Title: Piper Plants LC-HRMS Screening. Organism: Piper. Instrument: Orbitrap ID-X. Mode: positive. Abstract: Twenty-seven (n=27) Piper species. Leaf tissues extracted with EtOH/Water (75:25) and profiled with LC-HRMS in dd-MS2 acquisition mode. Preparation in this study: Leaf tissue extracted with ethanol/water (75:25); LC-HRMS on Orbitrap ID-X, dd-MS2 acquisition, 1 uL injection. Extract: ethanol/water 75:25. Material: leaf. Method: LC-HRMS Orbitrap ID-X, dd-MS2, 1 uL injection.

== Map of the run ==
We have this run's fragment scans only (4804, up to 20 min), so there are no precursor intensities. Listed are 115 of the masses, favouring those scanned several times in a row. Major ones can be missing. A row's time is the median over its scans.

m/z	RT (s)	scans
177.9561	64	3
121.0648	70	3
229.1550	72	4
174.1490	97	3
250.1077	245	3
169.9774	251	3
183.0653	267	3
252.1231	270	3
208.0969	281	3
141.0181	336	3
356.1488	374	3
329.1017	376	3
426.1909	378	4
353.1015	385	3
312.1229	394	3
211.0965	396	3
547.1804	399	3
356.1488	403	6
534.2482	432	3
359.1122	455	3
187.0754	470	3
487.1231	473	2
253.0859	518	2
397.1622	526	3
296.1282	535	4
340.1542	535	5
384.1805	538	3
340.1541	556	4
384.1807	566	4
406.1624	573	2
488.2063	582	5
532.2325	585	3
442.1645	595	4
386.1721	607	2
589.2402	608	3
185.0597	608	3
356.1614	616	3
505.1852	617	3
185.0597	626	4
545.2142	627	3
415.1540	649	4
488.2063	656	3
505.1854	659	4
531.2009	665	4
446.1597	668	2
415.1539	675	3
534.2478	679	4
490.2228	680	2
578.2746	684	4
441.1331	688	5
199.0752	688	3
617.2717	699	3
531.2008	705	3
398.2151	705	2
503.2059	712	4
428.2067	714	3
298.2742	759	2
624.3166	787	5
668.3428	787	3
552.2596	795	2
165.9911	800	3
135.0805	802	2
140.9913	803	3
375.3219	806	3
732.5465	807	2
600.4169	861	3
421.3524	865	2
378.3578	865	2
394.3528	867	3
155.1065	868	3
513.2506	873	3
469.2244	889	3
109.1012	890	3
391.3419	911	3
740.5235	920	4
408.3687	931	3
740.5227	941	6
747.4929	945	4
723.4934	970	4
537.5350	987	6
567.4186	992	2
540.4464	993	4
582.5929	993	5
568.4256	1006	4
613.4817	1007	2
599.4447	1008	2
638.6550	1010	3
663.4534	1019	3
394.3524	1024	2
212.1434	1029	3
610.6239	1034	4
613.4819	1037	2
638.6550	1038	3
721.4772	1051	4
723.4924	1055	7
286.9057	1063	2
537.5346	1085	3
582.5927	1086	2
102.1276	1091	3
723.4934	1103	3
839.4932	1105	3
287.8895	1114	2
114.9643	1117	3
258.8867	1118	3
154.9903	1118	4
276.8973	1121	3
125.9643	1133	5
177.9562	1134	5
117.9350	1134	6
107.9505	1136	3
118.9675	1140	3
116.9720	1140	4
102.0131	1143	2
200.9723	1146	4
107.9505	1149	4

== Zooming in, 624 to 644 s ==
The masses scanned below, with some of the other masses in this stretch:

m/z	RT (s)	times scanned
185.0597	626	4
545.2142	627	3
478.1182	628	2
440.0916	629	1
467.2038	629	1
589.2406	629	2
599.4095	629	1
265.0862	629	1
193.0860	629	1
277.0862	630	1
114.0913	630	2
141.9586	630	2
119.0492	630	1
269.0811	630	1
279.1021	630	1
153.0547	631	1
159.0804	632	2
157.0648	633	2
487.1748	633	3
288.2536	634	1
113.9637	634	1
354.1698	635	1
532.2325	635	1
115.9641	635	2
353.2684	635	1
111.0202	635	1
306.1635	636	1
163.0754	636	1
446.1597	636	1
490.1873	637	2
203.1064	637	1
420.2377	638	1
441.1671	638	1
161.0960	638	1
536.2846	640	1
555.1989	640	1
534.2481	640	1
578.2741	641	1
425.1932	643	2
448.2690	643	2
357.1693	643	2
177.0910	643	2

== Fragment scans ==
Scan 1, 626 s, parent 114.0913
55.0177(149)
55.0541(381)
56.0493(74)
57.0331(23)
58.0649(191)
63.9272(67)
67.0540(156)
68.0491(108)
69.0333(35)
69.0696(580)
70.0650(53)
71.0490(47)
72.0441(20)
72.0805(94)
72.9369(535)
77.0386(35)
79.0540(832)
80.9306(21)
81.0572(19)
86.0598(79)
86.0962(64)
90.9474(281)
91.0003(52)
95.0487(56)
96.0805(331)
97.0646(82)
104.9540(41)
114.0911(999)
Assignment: C6H12NO+; most likely C6H11NO as [M+H]+. No structure assigned. (p = 0.79).
Candidates, with the chance of each: Caprolactam, OC1=NCCCCC1 as [M+H]+ (12%); Aminocaproic acid, NCCCCCC(=O)O as [M+H-H2O]+ (4%); Leucine, CC(C)CC(N)C(=O)O as [M+H-H2O]+ (4%); 3-iminohexan-2-one, CCCC(=N)C(C)=O as [M+H]+ (3%); other (77%)
Assigned peaks: 55.0177 C3H3O+ loss of C3H9N; 55.0541 C4H7+ loss of C2H5NO; 56.0493 C3H6N+ loss of C3H6O; 58.0649 C3H8N+ loss of C3H4O; 67.0540 C5H7+ loss of CH5NO; 68.0491 C4H6N+ loss of C2H6O; 69.0333 C4H5O+ loss of C2H7N; 69.0696 C5H9+ loss of CH3NO; 70.0650 C4H8N+ loss of C2H4O; 71.0490 C4H7O+ loss of C2H5N; 72.0805 C4H10N+ loss of C2H2O; 79.0540 C6H7+ loss of H2O + NH3; 86.0598 C4H8NO+ loss of C2H4; 86.0962 C5H12N+ loss of CO; 96.0805 C6H10N+ loss of H2O; 97.0646 C6H9O+ loss of NH3; 114.0911 C6H12NO+ (precursor)

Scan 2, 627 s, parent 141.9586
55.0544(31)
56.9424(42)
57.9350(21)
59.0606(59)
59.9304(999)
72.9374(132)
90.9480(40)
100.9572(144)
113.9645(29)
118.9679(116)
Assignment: Likely inorganic or metal-containing ion. (p = 0.80)

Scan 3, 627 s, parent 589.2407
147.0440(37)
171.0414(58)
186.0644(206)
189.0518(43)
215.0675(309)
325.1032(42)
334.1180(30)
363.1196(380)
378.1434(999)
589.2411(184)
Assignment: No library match. Formula candidates: C32H38NaO9+, score 0.53. The first would be C32H38O9 as [M+Na]+. Assuming C32H38NaO9+: peaks explained: 363.1196 C20H20NaO5+, 325.1032 C17H18NaO5+, 215.0675 C11H12NaO3+, 189.0518 C9H10NaO3+, 171.0414 C9H8NaO2+.

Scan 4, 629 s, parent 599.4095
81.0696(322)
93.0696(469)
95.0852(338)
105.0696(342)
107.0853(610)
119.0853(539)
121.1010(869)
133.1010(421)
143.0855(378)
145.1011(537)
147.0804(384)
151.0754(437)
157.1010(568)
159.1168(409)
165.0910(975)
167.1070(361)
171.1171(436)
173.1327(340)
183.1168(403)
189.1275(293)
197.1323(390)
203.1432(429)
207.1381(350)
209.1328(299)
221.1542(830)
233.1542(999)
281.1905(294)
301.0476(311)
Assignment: Tentative composition C40H55O4+. (p = 0.79).
Assigned peaks: 81.0696 C6H9+; 93.0696 C7H9+; 95.0852 C7H11+; 105.0696 C8H9+; 107.0853 C8H11+; 119.0853 C9H11+; 121.1010 C9H13+; 133.1010 C10H13+; 143.0855 C11H11+; 145.1011 C11H13+; 147.0804 C10H11O+; 151.0754 C9H11O2+; 157.1010 C12H13+; 159.1168 C12H15+; 165.0910 C10H13O2+; 167.1070 C10H15O2+; 171.1171 C13H15+; 173.1327 C13H17+; 183.1168 C14H15+; 189.1275 C13H17O+; 197.1323 C15H17+; 203.1432 C14H19O+; 207.1381 C13H19O2+; 209.1328 C16H17+

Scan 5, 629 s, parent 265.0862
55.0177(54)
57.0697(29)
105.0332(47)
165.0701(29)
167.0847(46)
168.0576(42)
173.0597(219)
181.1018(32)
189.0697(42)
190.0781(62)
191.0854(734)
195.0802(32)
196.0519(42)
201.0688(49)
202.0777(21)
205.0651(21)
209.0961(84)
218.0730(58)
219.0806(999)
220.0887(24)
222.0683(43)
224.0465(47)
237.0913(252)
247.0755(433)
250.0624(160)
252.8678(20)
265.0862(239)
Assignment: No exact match. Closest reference: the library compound, C=C1COc2c1c(O)c(O)c1c2ccc2c(C)cccc21 ([M+H]+ 279.1016), shifted by -14.0157 (-CH2). That gives C17H12O3 ([M+H]+). The scaffold is a hypothesis.
Assigned peaks: 165.0701 C13H9+; 167.0847 C13H11+ loss of C4H2O3; 189.0697 C15H9+ loss of C2H4O3; 191.0854 C15H11+ loss of C2H2O3; 195.0802 C14H11O+ loss of C3H2O2; 201.0688 C16H9+ loss of CH2O2 + H2O; 209.0961 C15H13O+ loss of C2O2; 219.0806 C16H11O+ loss of CH2O2; 237.0913 C16H13O2+ loss of CO; 247.0755 C17H11O2+ loss of H2O; 250.0624 C16H10O3+•; 265.0862 C17H13O3+ (precursor)

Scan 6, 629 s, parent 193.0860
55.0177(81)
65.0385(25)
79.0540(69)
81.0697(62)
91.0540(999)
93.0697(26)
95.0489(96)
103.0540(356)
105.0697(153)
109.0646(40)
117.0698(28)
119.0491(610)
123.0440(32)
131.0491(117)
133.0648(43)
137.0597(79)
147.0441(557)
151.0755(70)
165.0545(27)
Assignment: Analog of 3-hydroxycinnamic acid (O=C(O)C=Cc1cccc(O)c1); mass difference +28.0313, +C2H4. Formula C11H12O3, [M+H]+. Treat the relationship as a lead only.
Assigned peaks: 65.0385 C5H5+; 79.0540 C6H7+; 91.0540 C7H7+; 93.0697 C7H9+; 105.0697 C8H9+ loss of C3H4O3; 119.0491 C8H7O+ loss of C3H6O2; 147.0441 C9H7O2+ loss of C2H6O

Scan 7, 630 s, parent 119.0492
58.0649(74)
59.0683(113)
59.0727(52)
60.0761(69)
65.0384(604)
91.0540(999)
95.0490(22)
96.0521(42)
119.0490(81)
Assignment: Ion formula C8H7O+; adduct and structure open. (p = 0.99).
Assigned peaks: 65.0384 C5H5+ loss of C3H2O; 91.0540 C7H7+ loss of CO; 119.0490 C8H7O+ (precursor)

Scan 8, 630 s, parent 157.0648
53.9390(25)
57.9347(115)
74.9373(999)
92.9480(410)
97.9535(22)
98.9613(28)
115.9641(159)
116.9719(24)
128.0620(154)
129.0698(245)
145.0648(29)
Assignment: Tentative composition C11H9O+. May be an in-source fragment. Some main peaks are unassigned, so the spectrum may be mixed.

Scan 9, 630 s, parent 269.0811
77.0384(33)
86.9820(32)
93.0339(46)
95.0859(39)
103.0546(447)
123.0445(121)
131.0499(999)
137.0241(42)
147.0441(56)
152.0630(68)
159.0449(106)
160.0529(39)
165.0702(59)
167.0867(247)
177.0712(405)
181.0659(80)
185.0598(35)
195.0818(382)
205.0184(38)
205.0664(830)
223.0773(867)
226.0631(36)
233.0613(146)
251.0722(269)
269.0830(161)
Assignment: Tentative composition C16H13O4+.

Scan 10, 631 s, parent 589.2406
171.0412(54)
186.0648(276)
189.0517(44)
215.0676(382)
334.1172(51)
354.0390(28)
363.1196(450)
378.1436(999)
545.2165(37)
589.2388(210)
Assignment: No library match. No formula scored well.

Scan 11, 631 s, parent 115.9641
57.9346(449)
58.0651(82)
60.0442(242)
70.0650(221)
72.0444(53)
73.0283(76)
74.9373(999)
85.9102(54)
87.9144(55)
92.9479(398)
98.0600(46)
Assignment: Likely nickel adduct ion: NiC2H4NO+. (p = 0.86)

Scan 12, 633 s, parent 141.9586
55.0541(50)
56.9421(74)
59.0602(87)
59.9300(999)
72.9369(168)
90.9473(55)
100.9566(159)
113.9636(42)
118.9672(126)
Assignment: Likely inorganic or metal-containing ion. (p = 0.80)

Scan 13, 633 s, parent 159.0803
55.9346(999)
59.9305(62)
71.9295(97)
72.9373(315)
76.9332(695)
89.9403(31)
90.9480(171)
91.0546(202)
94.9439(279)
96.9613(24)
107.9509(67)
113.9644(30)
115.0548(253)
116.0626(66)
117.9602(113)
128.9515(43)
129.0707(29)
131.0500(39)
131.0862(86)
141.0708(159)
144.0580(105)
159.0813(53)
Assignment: Likely inorganic or metal-containing ion. (p = 0.80)

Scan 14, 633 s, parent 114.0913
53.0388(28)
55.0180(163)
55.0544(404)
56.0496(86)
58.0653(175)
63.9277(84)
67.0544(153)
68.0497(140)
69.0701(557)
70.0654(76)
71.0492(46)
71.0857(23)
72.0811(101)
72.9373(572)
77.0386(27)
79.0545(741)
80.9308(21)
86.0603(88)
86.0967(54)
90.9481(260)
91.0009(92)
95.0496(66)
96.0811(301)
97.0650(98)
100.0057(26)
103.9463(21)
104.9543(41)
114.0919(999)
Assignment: C6H12NO+; most likely C6H11NO as [M+H]+. No structure assigned. (p = 0.79).
Candidates, with the chance of each: Caprolactam, OC1=NCCCCC1 as [M+H]+ (12%); Aminocaproic acid, NCCCCCC(=O)O as [M+H-H2O]+ (4%); Leucine, CC(C)CC(N)C(=O)O as [M+H-H2O]+ (4%); 3-iminohexan-2-one, CCCC(=N)C(C)=O as [M+H]+ (3%); other (77%)
Assigned peaks: 55.0180 C3H3O+ loss of C3H9N; 55.0544 C4H7+ loss of C2H5NO; 56.0496 C3H6N+ loss of C3H6O; 58.0653 C3H8N+ loss of C3H4O; 67.0544 C5H7+ loss of CH5NO; 68.0497 C4H6N+ loss of C2H6O; 69.0701 C5H9+ loss of CH3NO; 70.0654 C4H8N+ loss of C2H4O; 71.0492 C4H7O+ loss of C2H5N; 72.0811 C4H10N+ loss of C2H2O; 79.0545 C6H7+ loss of H2O + NH3; 86.0603 C4H8NO+ loss of C2H4; 86.0967 C5H12N+ loss of CO; 96.0811 C6H10N+ loss of H2O; 97.0650 C6H9O+ loss of NH3; 114.0919 C6H12NO+ (precursor)

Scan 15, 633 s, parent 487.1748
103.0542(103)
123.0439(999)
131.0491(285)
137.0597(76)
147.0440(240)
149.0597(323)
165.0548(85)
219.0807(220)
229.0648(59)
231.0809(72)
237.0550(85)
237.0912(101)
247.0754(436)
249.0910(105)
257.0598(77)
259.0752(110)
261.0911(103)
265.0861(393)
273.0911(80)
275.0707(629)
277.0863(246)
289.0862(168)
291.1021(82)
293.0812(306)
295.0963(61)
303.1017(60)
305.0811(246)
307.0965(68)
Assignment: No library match. No formula scored well. By mass alone: 137.0597 C8H9O2+, 123.0439 C7H7O2+, 103.0542 C8H7+.

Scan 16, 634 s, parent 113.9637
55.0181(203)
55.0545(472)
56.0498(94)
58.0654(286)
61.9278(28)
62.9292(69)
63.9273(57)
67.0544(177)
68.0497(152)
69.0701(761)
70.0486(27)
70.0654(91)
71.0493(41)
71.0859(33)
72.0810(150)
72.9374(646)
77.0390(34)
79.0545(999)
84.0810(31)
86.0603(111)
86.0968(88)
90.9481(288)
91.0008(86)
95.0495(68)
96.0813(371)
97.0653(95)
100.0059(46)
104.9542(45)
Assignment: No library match. No formula scored well.

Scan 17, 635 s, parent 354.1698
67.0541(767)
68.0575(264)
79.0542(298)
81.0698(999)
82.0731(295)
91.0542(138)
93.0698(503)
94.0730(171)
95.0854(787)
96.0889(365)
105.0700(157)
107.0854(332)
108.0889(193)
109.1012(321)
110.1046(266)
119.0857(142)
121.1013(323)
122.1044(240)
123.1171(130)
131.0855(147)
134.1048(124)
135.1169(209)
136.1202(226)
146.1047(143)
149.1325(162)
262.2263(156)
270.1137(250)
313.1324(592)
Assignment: Tentative composition C21H24NO4+. Another ion of the same compound would help confirm this. (p = 0.51).
Assigned peaks: 67.0541 C5H7+; 79.0542 C6H7+; 81.0698 C6H9+; 91.0542 C7H7+; 93.0698 C7H9+; 95.0854 C7H11+; 105.0700 C8H9+; 107.0854 C8H11+; 109.1012 C8H13+; 119.0857 C9H11+; 121.1013 C9H13+; 123.1171 C9H15+; 131.0855 C10H11+; 135.1169 C10H15+; 149.1325 C11H17+

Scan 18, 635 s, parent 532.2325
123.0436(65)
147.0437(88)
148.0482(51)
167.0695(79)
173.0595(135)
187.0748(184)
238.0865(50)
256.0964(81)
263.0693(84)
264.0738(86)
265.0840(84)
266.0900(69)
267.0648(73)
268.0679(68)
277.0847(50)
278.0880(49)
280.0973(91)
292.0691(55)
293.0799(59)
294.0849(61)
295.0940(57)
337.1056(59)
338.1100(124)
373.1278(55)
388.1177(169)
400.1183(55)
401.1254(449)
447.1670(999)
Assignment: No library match. Formula candidates: C23H38N3O9S+, score 0.31. By mass alone: 123.0436 C7H7O2+.

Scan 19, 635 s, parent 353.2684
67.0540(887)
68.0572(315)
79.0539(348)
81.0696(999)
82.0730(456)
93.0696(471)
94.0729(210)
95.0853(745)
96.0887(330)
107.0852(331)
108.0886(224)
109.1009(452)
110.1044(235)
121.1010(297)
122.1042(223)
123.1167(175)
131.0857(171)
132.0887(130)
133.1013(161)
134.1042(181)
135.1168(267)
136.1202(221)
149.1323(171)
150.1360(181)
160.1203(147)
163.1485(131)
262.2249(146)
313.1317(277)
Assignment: Ion formula C21H37O4+; adduct and structure open. (p = 1.00).
Assigned peaks: 67.0540 C5H7+; 79.0539 C6H7+; 81.0696 C6H9+; 93.0696 C7H9+; 95.0853 C7H11+; 107.0852 C8H11+; 109.1009 C8H13+; 121.1010 C9H13+; 123.1167 C9H15+; 131.0857 C10H11+; 133.1013 C10H13+; 135.1168 C10H15+; 149.1323 C11H17+; 163.1485 C12H19+

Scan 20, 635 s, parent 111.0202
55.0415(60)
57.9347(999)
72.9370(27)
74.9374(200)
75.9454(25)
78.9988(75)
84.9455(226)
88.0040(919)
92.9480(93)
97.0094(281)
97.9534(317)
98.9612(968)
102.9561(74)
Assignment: Likely inorganic or metal-containing ion. (p = 0.80)

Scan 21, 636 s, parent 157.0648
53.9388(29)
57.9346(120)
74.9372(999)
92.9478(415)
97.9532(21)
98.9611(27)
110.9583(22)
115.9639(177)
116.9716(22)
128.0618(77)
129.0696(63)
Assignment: Ion formula C11H9O+; adduct and structure open. Another ion of the same compound would help confirm this. Some main peaks are unassigned, so the spectrum may be mixed.

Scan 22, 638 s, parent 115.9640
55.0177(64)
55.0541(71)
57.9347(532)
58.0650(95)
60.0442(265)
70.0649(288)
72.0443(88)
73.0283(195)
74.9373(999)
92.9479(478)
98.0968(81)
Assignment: Likely nickel adduct ion: NiC2H4NO+. (p = 0.86)

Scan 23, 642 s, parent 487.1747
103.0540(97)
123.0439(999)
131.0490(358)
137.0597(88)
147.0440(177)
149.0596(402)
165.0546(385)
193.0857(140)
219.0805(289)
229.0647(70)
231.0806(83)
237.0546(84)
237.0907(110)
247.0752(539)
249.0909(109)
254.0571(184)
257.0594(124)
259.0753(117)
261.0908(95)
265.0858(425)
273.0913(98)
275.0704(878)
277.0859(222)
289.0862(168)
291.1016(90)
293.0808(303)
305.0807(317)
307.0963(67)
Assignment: Likely calcium adduct ion: CaC17H37NO10S+. (p = 0.61)

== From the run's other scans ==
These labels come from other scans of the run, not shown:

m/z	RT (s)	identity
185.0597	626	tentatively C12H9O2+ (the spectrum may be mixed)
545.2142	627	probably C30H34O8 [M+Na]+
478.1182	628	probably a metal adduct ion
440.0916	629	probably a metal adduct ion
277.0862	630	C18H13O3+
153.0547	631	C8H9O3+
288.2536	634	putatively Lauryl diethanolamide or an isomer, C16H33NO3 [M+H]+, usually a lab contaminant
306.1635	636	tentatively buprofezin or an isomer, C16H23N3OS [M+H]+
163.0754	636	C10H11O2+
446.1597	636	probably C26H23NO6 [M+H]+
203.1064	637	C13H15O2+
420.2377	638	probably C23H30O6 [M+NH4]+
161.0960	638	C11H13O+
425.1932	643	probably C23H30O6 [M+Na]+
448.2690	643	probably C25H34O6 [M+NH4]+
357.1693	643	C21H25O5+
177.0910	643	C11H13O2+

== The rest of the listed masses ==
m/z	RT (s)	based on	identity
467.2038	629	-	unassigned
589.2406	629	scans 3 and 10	unassigned
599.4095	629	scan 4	tentatively C40H55O4+
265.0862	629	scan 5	probably C17H12O3 [M+H]+
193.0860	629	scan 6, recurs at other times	probably C11H12O3 [M+H]+ (perhaps background, or a peak's tail)
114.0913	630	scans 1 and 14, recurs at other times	probably C6H11NO [M+H]+ (perhaps background, or a peak's tail)
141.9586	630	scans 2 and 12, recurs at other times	probably an inorganic or metal-containing ion (perhaps background, or a peak's tail)
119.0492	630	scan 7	C8H7O+
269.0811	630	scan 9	tentatively C16H13O4+
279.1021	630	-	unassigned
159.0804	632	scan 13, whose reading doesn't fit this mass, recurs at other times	unassigned (perhaps background, or a peak's tail)
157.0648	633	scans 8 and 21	tentatively C11H9O+ (the spectrum may be mixed)
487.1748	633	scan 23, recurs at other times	probably a calcium adduct ion (perhaps background, or a peak's tail)
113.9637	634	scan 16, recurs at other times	unassigned (perhaps background, or a peak's tail)
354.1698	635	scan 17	tentatively C21H24NO4+
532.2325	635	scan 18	unassigned
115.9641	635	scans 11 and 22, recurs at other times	probably a nickel adduct ion (perhaps background, or a peak's tail)
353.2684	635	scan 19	C21H37O4+
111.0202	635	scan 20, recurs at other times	probably an inorganic or metal-containing ion (perhaps background, or a peak's tail)
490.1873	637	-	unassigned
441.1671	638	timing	probably [M+K]+ of the molecule that gives 420.2377 (C23H30O6)
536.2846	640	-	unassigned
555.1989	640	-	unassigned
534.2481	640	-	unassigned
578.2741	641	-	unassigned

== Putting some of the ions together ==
- At 638 s, 2 masses probably come from one molecule, C23H30O6: 420.2377 [M+NH4]+ and 441.1671 [M+K]+.